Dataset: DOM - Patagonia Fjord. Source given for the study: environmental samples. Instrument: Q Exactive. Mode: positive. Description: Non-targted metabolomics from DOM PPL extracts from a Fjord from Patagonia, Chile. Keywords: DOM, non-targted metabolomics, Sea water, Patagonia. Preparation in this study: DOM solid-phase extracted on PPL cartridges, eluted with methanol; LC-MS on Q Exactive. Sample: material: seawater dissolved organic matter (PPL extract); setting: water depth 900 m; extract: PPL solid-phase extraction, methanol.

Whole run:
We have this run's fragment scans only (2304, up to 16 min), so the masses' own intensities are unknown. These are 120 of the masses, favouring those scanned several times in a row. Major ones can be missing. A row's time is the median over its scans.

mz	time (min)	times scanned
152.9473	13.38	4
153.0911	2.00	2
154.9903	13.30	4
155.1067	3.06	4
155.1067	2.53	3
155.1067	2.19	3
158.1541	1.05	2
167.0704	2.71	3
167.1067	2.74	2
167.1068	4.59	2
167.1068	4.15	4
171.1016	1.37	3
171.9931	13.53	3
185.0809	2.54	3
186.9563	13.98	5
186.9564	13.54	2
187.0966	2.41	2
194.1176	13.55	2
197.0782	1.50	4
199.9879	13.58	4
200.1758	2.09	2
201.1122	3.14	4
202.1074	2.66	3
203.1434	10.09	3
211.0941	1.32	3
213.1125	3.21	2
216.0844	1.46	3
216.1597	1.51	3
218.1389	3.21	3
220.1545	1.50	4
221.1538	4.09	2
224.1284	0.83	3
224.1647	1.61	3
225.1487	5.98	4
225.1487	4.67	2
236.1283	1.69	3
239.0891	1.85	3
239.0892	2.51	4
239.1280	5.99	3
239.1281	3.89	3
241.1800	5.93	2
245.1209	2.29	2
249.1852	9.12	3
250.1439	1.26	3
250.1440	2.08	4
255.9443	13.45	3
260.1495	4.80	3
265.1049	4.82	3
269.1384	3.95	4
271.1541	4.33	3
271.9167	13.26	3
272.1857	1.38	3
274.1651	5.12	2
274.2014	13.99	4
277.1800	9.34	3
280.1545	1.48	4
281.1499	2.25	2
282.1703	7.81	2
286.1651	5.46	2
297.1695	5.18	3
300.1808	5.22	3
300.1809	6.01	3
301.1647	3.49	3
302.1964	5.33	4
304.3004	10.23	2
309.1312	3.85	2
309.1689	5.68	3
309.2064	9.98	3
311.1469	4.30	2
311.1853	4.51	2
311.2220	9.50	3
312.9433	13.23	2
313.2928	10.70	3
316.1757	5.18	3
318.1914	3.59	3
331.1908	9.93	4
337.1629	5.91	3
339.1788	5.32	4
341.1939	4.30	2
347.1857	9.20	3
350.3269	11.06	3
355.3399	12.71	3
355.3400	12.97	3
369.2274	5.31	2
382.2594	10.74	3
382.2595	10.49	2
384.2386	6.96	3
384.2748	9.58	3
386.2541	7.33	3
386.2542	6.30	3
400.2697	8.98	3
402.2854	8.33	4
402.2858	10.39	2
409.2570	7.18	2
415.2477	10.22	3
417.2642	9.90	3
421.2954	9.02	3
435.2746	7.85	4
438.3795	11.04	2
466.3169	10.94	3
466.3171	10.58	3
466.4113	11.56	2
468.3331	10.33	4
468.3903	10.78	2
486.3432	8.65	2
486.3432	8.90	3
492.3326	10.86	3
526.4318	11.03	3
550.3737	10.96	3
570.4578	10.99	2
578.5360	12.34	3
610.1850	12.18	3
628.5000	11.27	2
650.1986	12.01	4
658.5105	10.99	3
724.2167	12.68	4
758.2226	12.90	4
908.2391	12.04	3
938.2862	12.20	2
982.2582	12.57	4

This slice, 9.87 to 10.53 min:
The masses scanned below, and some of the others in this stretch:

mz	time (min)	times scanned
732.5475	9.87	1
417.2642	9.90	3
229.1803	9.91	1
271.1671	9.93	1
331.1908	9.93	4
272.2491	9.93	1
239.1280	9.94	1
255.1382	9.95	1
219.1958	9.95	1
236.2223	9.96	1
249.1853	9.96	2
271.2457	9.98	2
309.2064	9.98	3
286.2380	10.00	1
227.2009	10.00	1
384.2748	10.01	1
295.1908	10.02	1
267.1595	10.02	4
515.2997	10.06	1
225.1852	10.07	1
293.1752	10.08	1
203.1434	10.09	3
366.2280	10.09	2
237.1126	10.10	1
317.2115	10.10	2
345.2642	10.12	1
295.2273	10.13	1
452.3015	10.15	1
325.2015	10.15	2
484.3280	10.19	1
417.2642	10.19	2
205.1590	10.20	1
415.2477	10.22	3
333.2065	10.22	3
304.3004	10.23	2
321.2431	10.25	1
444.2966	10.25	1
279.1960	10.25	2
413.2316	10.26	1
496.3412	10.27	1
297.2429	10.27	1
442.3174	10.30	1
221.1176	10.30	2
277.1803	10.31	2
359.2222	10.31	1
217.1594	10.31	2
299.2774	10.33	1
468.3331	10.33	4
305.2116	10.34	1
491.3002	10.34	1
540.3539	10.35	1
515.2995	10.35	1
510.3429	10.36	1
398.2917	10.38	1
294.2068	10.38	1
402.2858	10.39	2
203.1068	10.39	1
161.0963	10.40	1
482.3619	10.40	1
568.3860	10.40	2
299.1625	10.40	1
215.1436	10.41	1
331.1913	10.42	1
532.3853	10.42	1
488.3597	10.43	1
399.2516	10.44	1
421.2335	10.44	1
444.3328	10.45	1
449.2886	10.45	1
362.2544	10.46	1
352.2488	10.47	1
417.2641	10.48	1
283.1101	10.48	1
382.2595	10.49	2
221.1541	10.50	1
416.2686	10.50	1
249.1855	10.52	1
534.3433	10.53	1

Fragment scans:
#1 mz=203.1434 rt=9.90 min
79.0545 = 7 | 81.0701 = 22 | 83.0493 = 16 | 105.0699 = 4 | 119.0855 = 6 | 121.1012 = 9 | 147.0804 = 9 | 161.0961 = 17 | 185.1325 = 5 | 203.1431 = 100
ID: Composition C14H19O+; not identified further. Estimated probability 1.00.
Peak assignments: 203.1431: C14H19O+ precursor; 185.1325: C14H17+ (loss of H2O); 161.0961: C11H13O+ (loss of C3H6); 147.0804: C10H11O+ (loss of C4H8); 119.0855: C9H11+ (loss of C5H8O); 105.0699: C8H9+ (loss of C6H10O); 83.0493: C5H7O+ (loss of C9H12); 81.0701: C6H9+ (loss of C8H10O); 79.0545: C6H7+ (loss of C8H12O)

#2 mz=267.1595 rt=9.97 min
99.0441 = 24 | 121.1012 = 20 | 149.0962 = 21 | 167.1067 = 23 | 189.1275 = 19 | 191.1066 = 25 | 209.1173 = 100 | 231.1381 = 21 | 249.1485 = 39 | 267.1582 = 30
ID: Composition C15H23O4+; not identified further. Estimated probability 1.00.
Peak assignments: 267.1582: C15H23O4+ precursor; 249.1485: C15H21O3+ (loss of H2O); 231.1381: C15H19O2+ (loss of 2 H2O); 209.1173: C12H17O3+ (loss of C3H6O); 191.1066: C12H15O2+ (loss of C3H8O2); 189.1275: C13H17O+ (loss of C2H6O3); 167.1067: C10H15O2+ (loss of C5H8O2); 99.0441: C5H7O2+ (loss of C10H16O2)

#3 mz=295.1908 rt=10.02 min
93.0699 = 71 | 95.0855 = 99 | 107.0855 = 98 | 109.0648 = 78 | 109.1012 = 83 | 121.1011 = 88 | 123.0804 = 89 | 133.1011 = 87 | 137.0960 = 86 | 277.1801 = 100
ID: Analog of Walleminone (C=C1CC(O)C(O)C(C)C(=O)CC2C1CC2(C)C); mass difference +42.0106, +C2H2O. So [M+H]+ of C17H26O4. Treat the relationship as a lead only.
Peak assignments: 277.1801: C17H25O3+ (loss of H2O); 137.0960: C9H13O+ (loss of C8H14O3); 109.1012: C8H13+ (loss of C9H14O4); 109.0648: C7H9O+ (loss of C10H18O3); 107.0855: C8H11+ (loss of C9H16O4); 95.0855: C7H11+; 93.0699: C7H9+

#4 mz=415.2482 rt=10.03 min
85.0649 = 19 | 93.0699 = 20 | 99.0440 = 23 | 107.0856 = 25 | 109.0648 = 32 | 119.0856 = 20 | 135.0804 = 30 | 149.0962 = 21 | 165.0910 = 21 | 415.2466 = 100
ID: Composition C25H35O5+; not identified further. Estimated probability 1.00.
Peak assignments: 415.2466: C25H35O5+ precursor; 165.0910: C10H13O2+; 119.0856: C9H11+; 109.0648: C7H9O+; 107.0856: C8H11+; 99.0440: C5H7O2+; 93.0699: C7H9+; 85.0649: C5H9O+

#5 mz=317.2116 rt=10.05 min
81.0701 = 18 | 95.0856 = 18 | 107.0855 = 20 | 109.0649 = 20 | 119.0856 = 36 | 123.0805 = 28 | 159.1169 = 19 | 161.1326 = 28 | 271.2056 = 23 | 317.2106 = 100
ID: Composition C20H29O3+; not identified further. Estimated probability 1.00.
Peak assignments: 317.2106: C20H29O3+ precursor; 271.2056: C19H27O+ (loss of CH2O2); 161.1326: C12H17+ (loss of C8H12O3); 159.1169: C12H15+ (loss of C8H14O3); 119.0856: C9H11+ (loss of C11H18O3); 109.0649: C7H9O+; 107.0855: C8H11+; 95.0856: C7H11+; 81.0701: C6H9+

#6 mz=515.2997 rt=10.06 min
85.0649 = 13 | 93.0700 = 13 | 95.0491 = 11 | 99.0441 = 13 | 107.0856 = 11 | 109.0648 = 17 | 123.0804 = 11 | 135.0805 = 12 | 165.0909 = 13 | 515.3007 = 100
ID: Level 4: C28H44O7 | [M+Na]+.
Peak assignments: 515.3007: C28H44NaO7+ precursor; 165.0909: C10H13O2+; 109.0648: C7H9O+; 107.0856: C8H11+; 99.0441: C5H7O2+; 95.0491: C6H7O+; 93.0700: C7H9+; 85.0649: C5H9O+

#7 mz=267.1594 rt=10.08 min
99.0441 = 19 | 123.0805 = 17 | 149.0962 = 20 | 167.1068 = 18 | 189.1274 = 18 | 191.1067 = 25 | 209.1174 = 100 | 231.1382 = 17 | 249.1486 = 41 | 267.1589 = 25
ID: Composition C15H23O4+; not identified further. Estimated probability 1.00.
Peak assignments: 267.1589: C15H23O4+ precursor; 249.1486: C15H21O3+ (loss of H2O); 231.1382: C15H19O2+ (loss of 2 H2O); 209.1174: C12H17O3+ (loss of C3H6O); 191.1067: C12H15O2+ (loss of C3H8O2); 189.1274: C13H17O+ (loss of C2H6O3); 167.1068: C10H15O2+ (loss of C5H8O2); 99.0441: C5H7O2+ (loss of C10H16O2)

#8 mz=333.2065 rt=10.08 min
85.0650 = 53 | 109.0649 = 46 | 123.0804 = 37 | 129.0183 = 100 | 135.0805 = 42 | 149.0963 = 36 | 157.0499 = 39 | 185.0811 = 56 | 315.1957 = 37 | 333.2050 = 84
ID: Composition C20H29O4+; not identified further. Estimated probability 1.00.
Peak assignments: 333.2050: C20H29O4+ precursor; 315.1957: C20H27O3+ (loss of H2O); 185.0811: C9H13O4+ (loss of C11H16); 157.0499: C7H9O4+ (loss of C13H20); 129.0183: C5H5O4+; 109.0649: C7H9O+; 85.0650: C5H9O+

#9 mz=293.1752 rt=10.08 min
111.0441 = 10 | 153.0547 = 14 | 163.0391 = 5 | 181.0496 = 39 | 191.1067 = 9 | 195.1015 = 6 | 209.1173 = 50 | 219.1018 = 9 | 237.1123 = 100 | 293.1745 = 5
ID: C17H25O4+; most likely C17H24O4 as [M+H]+. No structure assigned. Estimated probability 0.83.
Peak assignments: 293.1745: C17H25O4+ precursor; 237.1123: C13H17O4+ (loss of C4H8); 219.1018: C13H15O3+ (loss of C4H10O); 209.1173: C12H17O3+ (loss of C5H8O); 195.1015: C11H15O3+ (loss of C6H10O); 191.1067: C12H15O2+ (loss of C5H10O2); 181.0496: C9H9O4+ (loss of C8H16); 163.0391: C9H7O3+ (loss of C8H18O); 153.0547: C8H9O3+ (loss of C9H16O); 111.0441: C6H7O2+ (loss of C11H18O2)

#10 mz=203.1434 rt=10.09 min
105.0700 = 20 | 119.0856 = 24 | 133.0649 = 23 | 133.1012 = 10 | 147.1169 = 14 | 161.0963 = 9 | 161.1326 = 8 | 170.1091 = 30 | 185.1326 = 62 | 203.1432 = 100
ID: Composition C14H19O+; not identified further. Estimated probability 1.00.
Peak assignments: 203.1432: C14H19O+ precursor; 185.1326: C14H17+ (loss of H2O); 170.1091: C13H14+•; 161.1326: C12H17+ (loss of C2H2O); 161.0963: C11H13O+ (loss of C3H6); 147.1169: C11H15+ (loss of C3H4O); 133.0649: C9H9O+ (loss of C5H10); 119.0856: C9H11+ (loss of C5H8O); 105.0700: C8H9+ (loss of C6H10O)

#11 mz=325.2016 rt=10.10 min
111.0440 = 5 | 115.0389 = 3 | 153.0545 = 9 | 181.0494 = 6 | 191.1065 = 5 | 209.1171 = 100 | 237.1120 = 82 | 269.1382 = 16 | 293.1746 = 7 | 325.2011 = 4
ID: Best ion formula, uncertain: C18H29O5+. Estimated probability 0.84.
Peak assignments: 325.2011: C18H29O5+ precursor; 293.1746: C17H25O4+ (loss of CH4O); 269.1382: C14H21O5+ (loss of C4H8); 237.1120: C13H17O4+ (loss of C5H12O); 209.1171: C12H17O3+ (loss of C6H12O2); 191.1065: C12H15O2+ (loss of C6H14O3); 181.0494: C9H9O4+ (loss of C9H20O); 153.0545: C8H9O3+ (loss of C10H20O2); 111.0440: C6H7O2+

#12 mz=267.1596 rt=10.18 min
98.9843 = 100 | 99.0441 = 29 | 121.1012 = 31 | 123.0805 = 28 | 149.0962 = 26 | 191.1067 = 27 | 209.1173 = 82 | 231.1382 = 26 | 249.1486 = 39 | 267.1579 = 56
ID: Composition C15H23O4+; not identified further. Estimated probability 1.00.
Peak assignments: 267.1579: C15H23O4+ precursor; 249.1486: C15H21O3+ (loss of H2O); 231.1382: C15H19O2+ (loss of 2 H2O); 209.1173: C12H17O3+ (loss of C3H6O); 191.1067: C12H15O2+ (loss of C3H8O2); 99.0441: C5H7O2+ (loss of C10H16O2)

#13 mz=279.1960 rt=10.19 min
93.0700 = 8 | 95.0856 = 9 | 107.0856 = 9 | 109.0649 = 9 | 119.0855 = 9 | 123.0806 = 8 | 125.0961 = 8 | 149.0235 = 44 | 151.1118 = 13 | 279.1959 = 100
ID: Composition C17H27O3+; not identified further. Estimated probability 1.00.
Peak assignments: 279.1959: C17H27O3+ precursor; 151.1118: C10H15O+ (loss of C7H12O2); 119.0855: C9H11+ (loss of C8H16O3); 109.0649: C7H9O+ (loss of C10H18O2); 107.0856: C8H11+ (loss of C9H16O3); 95.0856: C7H11+ (loss of C10H16O3); 93.0700: C7H9+ (loss of C10H18O3)

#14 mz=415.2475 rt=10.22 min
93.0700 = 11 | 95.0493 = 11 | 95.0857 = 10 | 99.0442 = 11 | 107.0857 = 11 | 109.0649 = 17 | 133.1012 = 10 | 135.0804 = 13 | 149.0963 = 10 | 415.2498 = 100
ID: Composition C25H35O5+; not identified further. Estimated probability 1.00.
Peak assignments: 415.2498: C25H35O5+ precursor; 109.0649: C7H9O+; 107.0857: C8H11+; 99.0442: C5H7O2+; 95.0857: C7H11+; 95.0493: C6H7O+; 93.0700: C7H9+

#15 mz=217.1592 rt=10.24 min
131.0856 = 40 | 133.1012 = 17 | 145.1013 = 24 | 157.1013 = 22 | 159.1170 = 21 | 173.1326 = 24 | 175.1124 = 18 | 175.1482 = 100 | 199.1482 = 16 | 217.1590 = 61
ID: Composition C15H21O+; not identified further. Estimated probability 1.00.
Peak assignments: 217.1590: C15H21O+ precursor; 199.1482: C15H19+ (loss of H2O); 175.1482: C13H19+ (loss of C2H2O); 175.1124: C12H15O+ (loss of C3H6); 173.1326: C13H17+ (loss of C2H4O); 159.1170: C12H15+ (loss of C3H6O); 157.1013: C12H13+ (loss of C3H8O); 131.0856: C10H11+ (loss of C5H10O)

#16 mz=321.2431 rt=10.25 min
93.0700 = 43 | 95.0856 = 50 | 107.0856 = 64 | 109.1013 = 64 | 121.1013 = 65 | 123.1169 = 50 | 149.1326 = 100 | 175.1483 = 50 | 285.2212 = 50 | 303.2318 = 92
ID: C20H33O3+; most likely C20H32O3 as [M+H]+. No structure assigned. Estimated probability 0.83. Likely class: Prenol lipids.
Peak assignments: 303.2318: C20H31O2+ (loss of H2O); 285.2212: C20H29O+ (loss of 2 H2O); 175.1483: C13H19+ (loss of C7H14O3); 149.1326: C11H17+ (loss of C9H16O3); 123.1169: C9H15+ (loss of C11H18O3); 109.1013: C8H13+; 107.0856: C8H11+; 95.0856: C7H11+; 93.0700: C7H9+

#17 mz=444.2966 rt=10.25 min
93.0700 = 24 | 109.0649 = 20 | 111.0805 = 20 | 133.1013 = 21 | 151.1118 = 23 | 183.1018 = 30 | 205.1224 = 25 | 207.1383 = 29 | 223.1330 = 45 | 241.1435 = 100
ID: C23H42NO7+; most likely C23H38O7 as [M+NH4]+. No structure assigned. Estimated probability 0.93.
Peak assignments: 241.1435: C13H21O4+; 223.1330: C13H19O3+; 207.1383: C13H19O2+; 205.1224: C13H17O2+; 183.1018: C10H15O3+; 151.1118: C10H15O+; 111.0805: C7H11O+; 109.0649: C7H9O+; 93.0700: C7H9+

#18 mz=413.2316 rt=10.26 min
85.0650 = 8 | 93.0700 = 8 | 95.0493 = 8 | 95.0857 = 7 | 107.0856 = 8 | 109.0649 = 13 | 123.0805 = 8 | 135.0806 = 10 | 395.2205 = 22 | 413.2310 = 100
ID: Level 4: C25H33O5+.
Peak assignments: 413.2310: C25H33O5+ precursor; 395.2205: C25H31O4+ (loss of H2O); 109.0649: C7H9O+; 107.0856: C8H11+; 95.0857: C7H11+; 95.0493: C6H7O+; 93.0700: C7H9+; 85.0650: C5H9O+

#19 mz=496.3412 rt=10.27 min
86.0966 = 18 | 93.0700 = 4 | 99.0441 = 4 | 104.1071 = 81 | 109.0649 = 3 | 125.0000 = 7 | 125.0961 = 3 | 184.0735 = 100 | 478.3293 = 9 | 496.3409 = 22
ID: Level 3: LPC 16:0 | C24H50NO7P | [M+H]+.
Peak assignments: 496.3409: C24H51NO7P+ precursor; 478.3293: C24H49NO6P+ (loss of H2O); 184.0735: C5H15NO4P+; 125.0000: C2H6O4P+; 104.1071: C5H14NO+; 93.0700: C7H9+; 86.0966: C5H12N+

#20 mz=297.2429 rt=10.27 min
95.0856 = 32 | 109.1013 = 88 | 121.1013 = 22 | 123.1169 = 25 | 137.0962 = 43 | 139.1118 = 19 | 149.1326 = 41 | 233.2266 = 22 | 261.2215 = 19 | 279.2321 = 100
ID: C18H33O3+; most likely C18H32O3 as [M+H]+. No structure assigned. Estimated probability 0.76.
Peak assignments: 279.2321: C18H31O2+ (loss of H2O); 261.2215: C18H29O+ (loss of 2 H2O); 233.2266: C17H29+ (loss of CH2O2 + H2O); 149.1326: C11H17+ (loss of C7H16O3); 139.1118: C9H15O+ (loss of C9H18O2); 137.0962: C9H13O+ (loss of C9H20O2); 123.1169: C9H15+ (loss of C9H18O3); 109.1013: C8H13+ (loss of C10H20O3); 95.0856: C7H11+

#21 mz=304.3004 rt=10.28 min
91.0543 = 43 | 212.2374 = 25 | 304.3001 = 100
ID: [M]+ of C21H38N: Benzododecinium, CCCCCCCCCCCC[N+](C)(C)Cc1ccccc1, or an isomer much like it. Estimated probability 0.96. Likely class: Benzene and substituted derivatives.
Peak assignments: 304.3001: C21H38N+ precursor; 212.2374: C14H30N+ (loss of C7H8); 91.0543: C7H7+
Possible structures for C21H38N [M]+ (probability): Benzododecinium, CCCCCCCCCCCC[N+](C)(C)Cc1ccccc1, p=0.49; none of these, p=0.51

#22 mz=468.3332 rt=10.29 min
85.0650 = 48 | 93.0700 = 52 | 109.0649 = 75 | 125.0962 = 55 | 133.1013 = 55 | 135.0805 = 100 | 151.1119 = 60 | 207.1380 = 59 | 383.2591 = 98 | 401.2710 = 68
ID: Best ion formula, uncertain: C26H46NO6+. Estimated probability 0.67.
Peak assignments: 383.2591: C25H35O3+; 207.1380: C13H19O2+; 151.1119: C10H15O+; 109.0649: C7H9O+; 93.0700: C7H9+; 85.0650: C5H9O+

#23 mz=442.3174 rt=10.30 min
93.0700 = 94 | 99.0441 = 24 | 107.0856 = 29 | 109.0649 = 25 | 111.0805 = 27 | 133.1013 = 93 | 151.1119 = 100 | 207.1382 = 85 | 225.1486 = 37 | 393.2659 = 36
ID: C24H44NO6+; most likely C24H40O6 as [M+NH4]+. No structure assigned. Estimated probability 0.91.
Peak assignments: 225.1486: C13H21O3+; 207.1382: C13H19O2+; 151.1119: C10H15O+; 111.0805: C7H11O+; 109.0649: C7H9O+; 107.0856: C8H11+; 99.0441: C5H7O2+; 93.0700: C7H9+

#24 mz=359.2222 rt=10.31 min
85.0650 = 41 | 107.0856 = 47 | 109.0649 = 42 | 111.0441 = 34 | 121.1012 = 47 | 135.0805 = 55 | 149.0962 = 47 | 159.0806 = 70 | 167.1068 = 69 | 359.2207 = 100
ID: Composition C22H31O4+; not identified further. Estimated probability 1.00.
Peak assignments: 359.2207: C22H31O4+ precursor; 167.1068: C10H15O2+ (loss of C12H16O2); 159.0806: C11H11O+; 111.0441: C6H7O2+; 109.0649: C7H9O+; 107.0856: C8H11+; 85.0650: C5H9O+

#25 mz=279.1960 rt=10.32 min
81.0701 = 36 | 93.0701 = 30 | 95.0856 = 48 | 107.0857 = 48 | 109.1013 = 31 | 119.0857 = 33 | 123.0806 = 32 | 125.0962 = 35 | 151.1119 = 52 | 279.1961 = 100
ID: Composition C17H27O3+; not identified further. Estimated probability 1.00.
Peak assignments: 279.1961: C17H27O3+ precursor; 151.1119: C10H15O+ (loss of C7H12O2); 119.0857: C9H11+ (loss of C8H16O3); 109.1013: C8H13+ (loss of C9H14O3); 107.0857: C8H11+ (loss of C9H16O3); 95.0856: C7H11+ (loss of C10H16O3); 93.0701: C7H9+ (loss of C10H18O3); 81.0701: C6H9+ (loss of C11H18O3)

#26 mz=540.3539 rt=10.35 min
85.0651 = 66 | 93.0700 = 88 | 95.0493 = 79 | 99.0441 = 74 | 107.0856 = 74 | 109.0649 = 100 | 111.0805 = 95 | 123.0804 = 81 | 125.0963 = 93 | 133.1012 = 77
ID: C29H50NO8+; most likely C29H46O8 as [M+NH4]+. No structure assigned. Estimated probability 0.90.
Peak assignments: 111.0805: C7H11O+; 109.0649: C7H9O+; 107.0856: C8H11+; 99.0441: C5H7O2+; 95.0493: C6H7O+; 93.0700: C7H9+; 85.0651: C5H9O+

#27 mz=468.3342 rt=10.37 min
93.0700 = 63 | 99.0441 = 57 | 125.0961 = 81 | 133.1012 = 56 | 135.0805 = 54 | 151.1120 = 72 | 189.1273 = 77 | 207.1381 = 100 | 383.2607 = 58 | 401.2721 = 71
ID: Fragments with one fitting formula: 151.1120 C10H15O+, 99.0441 C5H7O2+, 93.0700 C7H9+. Tentative formulas, best first: C26H46NO6+, score 0.10. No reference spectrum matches.

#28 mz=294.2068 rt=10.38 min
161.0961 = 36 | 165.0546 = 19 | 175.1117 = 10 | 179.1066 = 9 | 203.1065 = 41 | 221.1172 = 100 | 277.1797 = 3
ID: Composition C17H28NO3+; not identified further. Estimated probability 1.00.
Peak assignments: 221.1172: C13H17O3+ (loss of C4H11N); 179.1066: C11H15O2+ (loss of C6H13NO); 175.1117: C12H15O+ (loss of C5H13NO2); 165.0546: C9H9O3+ (loss of C8H19N); 161.0961: C11H13O+ (loss of C6H15NO2)

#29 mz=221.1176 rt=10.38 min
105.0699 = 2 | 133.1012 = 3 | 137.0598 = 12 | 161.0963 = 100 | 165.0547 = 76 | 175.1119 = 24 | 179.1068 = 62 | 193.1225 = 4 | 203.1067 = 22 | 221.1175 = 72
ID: Composition C13H17O3+; not identified further. Estimated probability 1.00.
Peak assignments: 221.1175: C13H17O3+ precursor; 203.1067: C13H15O2+ (loss of H2O); 179.1068: C11H15O2+ (loss of C2H2O); 175.1119: C12H15O+ (loss of CH2O2); 165.0547: C9H9O3+ (loss of C4H8); 161.0963: C11H13O+ (loss of C2H4O2); 137.0598: C8H9O2+ (loss of C5H8O)

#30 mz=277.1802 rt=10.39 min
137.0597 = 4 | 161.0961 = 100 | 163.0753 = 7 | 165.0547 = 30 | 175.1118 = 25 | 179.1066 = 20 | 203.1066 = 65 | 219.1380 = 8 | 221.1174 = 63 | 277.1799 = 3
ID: Composition C17H25O3+; not identified further. Estimated probability 1.00.
Peak assignments: 277.1799: C17H25O3+ precursor; 221.1174: C13H17O3+ (loss of C4H8); 219.1380: C14H19O2+ (loss of C3H6O); 203.1066: C13H15O2+ (loss of C4H10O); 179.1066: C11H15O2+ (loss of C6H10O); 175.1118: C12H15O+ (loss of C5H10O2); 165.0547: C9H9O3+ (loss of C8H16); 163.0753: C10H11O2+ (loss of C7H14O); 161.0961: C11H13O+ (loss of C6H12O2)
Possible structures for C17H24O3 [M+H]+ (probability): CC(C)(C)C1=CC(=CC(=O)CO)C=C(C(C)(C)C)C1=O, p=0.10; none of these, p=0.90

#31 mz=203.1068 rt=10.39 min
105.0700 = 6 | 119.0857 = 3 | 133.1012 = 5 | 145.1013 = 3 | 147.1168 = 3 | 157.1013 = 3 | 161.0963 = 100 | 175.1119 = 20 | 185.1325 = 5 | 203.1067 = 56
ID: Composition C13H15O2+; not identified further. Estimated probability 1.00.
Peak assignments: 203.1067: C13H15O2+ precursor; 175.1119: C12H15O+ (loss of CO); 161.0963: C11H13O+ (loss of C2H2O); 105.0700: C8H9+ (loss of C5H6O2)

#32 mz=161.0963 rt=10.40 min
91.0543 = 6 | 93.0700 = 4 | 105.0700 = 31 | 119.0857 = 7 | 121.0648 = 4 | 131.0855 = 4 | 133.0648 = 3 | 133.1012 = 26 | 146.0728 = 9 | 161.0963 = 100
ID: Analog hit: 4-Phenyl-3-buten-2-one | CC(=O)C=Cc1ccccc1 | [M+H]+ | delta +14.0157 | +CH2. So [M+H]+ of C11H12O. Suggests one more CH2 (methylated form or homolog). The scaffold is a hypothesis.
Peak assignments: 161.0963: C11H13O+ precursor; 146.0728: C10H10O+•; 131.0855: C10H11+ (loss of CH2O); 119.0857: C9H11+ (loss of C2H2O); 105.0700: C8H9+ (loss of C3H4O); 93.0700: C7H9+ (loss of C4H4O); 91.0543: C7H7+ (loss of C4H6O)

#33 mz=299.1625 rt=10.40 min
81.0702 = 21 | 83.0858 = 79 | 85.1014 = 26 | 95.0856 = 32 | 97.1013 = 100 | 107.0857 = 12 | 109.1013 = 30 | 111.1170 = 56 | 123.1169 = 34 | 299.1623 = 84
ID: C17H24NaO3+; most likely C17H24O3 as [M+Na]+. No structure assigned. Estimated probability 0.96.
Peak assignments: 299.1623: C17H24NaO3+ precursor; 123.1169: C9H15+ (loss of C8H9NaO3); 111.1170: C8H15+ (loss of C9H9NaO3); 109.1013: C8H13+ (loss of C9H11NaO3); 107.0857: C8H11+ (loss of C9H13NaO3); 97.1013: C7H13+; 95.0856: C7H11+; 85.1014: C6H13+; 83.0858: C6H11+; 81.0702: C6H9+

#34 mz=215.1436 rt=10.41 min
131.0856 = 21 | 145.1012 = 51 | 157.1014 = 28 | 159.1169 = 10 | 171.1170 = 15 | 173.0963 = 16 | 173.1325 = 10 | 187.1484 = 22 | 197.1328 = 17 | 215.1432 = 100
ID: Composition C15H19O+; not identified further. Estimated probability 1.00. Likely class: Prenol lipids. May be an in-source fragment.
Peak assignments: 215.1432: C15H19O+ precursor; 197.1328: C15H17+ (loss of H2O); 187.1484: C14H19+ (loss of CO); 173.1325: C13H17+ (loss of C2H2O); 173.0963: C12H13O+ (loss of C3H6); 171.1170: C13H15+ (loss of C2H4O); 159.1169: C12H15+ (loss of C3H4O); 157.1014: C12H13+ (loss of C3H6O); 131.0856: C10H11+ (loss of C5H8O)

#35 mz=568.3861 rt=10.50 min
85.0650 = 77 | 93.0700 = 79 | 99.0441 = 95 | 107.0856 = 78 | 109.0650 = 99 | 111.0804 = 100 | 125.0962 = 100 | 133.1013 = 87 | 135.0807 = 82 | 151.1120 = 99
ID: C31H54NO8+; most likely C31H50O8 as [M+NH4]+. No structure assigned. Estimated probability 0.79.
Peak assignments: 151.1120: C10H15O+; 111.0804: C7H11O+; 109.0650: C7H9O+; 107.0856: C8H11+; 99.0441: C5H7O2+; 93.0700: C7H9+; 85.0650: C5H9O+

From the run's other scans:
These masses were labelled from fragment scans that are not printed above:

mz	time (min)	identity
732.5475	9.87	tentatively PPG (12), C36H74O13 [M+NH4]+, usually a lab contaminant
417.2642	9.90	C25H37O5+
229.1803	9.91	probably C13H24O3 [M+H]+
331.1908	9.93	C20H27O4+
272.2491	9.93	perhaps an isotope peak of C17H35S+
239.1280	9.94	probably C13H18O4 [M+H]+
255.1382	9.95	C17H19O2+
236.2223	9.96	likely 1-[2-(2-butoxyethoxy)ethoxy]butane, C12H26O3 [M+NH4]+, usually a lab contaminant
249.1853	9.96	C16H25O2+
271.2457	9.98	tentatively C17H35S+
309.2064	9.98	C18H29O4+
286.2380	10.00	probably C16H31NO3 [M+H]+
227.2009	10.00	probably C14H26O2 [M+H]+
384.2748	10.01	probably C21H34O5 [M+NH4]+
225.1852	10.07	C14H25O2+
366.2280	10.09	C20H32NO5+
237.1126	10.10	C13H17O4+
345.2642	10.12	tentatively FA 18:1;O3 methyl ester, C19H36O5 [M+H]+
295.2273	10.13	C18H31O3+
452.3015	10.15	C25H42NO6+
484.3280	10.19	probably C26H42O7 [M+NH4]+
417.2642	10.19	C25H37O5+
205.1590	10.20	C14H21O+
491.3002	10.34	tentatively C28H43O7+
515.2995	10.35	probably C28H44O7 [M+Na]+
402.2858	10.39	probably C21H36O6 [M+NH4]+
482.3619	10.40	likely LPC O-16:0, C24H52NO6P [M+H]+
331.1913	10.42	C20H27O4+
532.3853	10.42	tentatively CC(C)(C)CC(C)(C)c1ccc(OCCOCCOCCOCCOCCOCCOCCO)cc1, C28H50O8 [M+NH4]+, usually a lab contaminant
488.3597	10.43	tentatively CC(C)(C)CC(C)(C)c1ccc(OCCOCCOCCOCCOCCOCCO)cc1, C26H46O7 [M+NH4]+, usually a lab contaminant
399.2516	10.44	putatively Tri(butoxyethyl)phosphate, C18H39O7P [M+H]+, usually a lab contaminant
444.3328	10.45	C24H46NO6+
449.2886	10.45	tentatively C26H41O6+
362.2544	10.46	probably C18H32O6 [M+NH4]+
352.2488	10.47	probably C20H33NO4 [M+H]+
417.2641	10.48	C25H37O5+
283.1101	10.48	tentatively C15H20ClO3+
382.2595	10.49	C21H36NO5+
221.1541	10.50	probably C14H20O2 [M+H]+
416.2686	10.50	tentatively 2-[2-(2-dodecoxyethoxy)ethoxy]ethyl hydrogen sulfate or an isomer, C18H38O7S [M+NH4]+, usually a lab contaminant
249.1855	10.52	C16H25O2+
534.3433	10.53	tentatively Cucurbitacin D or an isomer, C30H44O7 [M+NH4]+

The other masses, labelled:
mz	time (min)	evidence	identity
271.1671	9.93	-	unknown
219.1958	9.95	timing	probably [M+H]+ of the molecule that gives 236.2223 (likely 1-[2-(2-butoxyethoxy)ethoxy]butane), usually a lab contaminant
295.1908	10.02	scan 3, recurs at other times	probably C17H26O4 [M+H]+ (perhaps background, or a peak's tail)
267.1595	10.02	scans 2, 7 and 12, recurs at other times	C15H23O4+ (perhaps background, or a peak's tail)
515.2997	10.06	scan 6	probably C28H44O7 [M+Na]+
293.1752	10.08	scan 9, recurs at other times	probably C17H24O4 [M+H]+ (perhaps background, or a peak's tail)
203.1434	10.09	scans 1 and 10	C14H19O+
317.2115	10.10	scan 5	C20H29O3+
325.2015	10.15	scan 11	tentatively C18H29O5+
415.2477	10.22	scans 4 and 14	C25H35O5+
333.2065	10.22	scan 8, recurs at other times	C20H29O4+ (perhaps background, or a peak's tail)
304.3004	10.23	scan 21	Benzododecinium or an isomer, C21H38N [M]+, usually a lab contaminant
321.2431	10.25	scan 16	probably C20H32O3 [M+H]+
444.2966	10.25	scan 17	probably C23H38O7 [M+NH4]+
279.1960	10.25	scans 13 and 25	C17H27O3+
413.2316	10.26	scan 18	C25H33O5+
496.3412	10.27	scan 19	LPC 16:0, C24H50NO7P [M+H]+
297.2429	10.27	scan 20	probably C18H32O3 [M+H]+
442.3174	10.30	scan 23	probably C24H40O6 [M+NH4]+
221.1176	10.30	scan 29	C13H17O3+
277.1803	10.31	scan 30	C17H25O3+
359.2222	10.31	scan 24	C22H31O4+
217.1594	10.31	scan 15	C15H21O+
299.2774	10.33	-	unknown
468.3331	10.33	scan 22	tentatively C26H46NO6+
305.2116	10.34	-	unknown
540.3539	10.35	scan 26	probably C29H46O8 [M+NH4]+
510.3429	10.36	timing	probably [M+NH4]+ of the molecule that gives 515.2995 (C28H44O7)
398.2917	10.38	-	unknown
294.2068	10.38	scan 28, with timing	probably [M+NH4]+ of the molecule that gives 299.1625 (C17H24O3)
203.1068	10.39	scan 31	C13H15O2+
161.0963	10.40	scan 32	probably C11H12O [M+H]+
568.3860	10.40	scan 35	probably C31H50O8 [M+NH4]+
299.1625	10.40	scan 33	probably C17H24O3 [M+Na]+
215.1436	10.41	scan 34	C15H19O+
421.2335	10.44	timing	probably [M+Na]+ of the molecule that gives 399.2516 (putatively Tri(butoxyethyl)phosphate), usually a lab contaminant

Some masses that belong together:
- At 9.96 min, 2 masses probably come from one molecule, likely 1-[2-(2-butoxyethoxy)ethoxy]butane (C12H26O3), usually a lab contaminant: 236.2223 [M+NH4]+ and 219.1958 [M+H]+.
- At 10.35 min, 2 masses probably come from one molecule, C28H44O7: 515.2995 [M+Na]+ and 510.3429 [M+NH4]+.
- At 10.40 min, 2 masses probably come from one molecule, C17H24O3: 299.1625 [M+Na]+ and 294.2068 [M+NH4]+.
- At 10.44 min, 2 masses probably come from one molecule, putatively Tri(butoxyethyl)phosphate (C18H39O7P), usually a lab contaminant: 399.2516 [M+H]+ and 421.2335 [M+Na]+.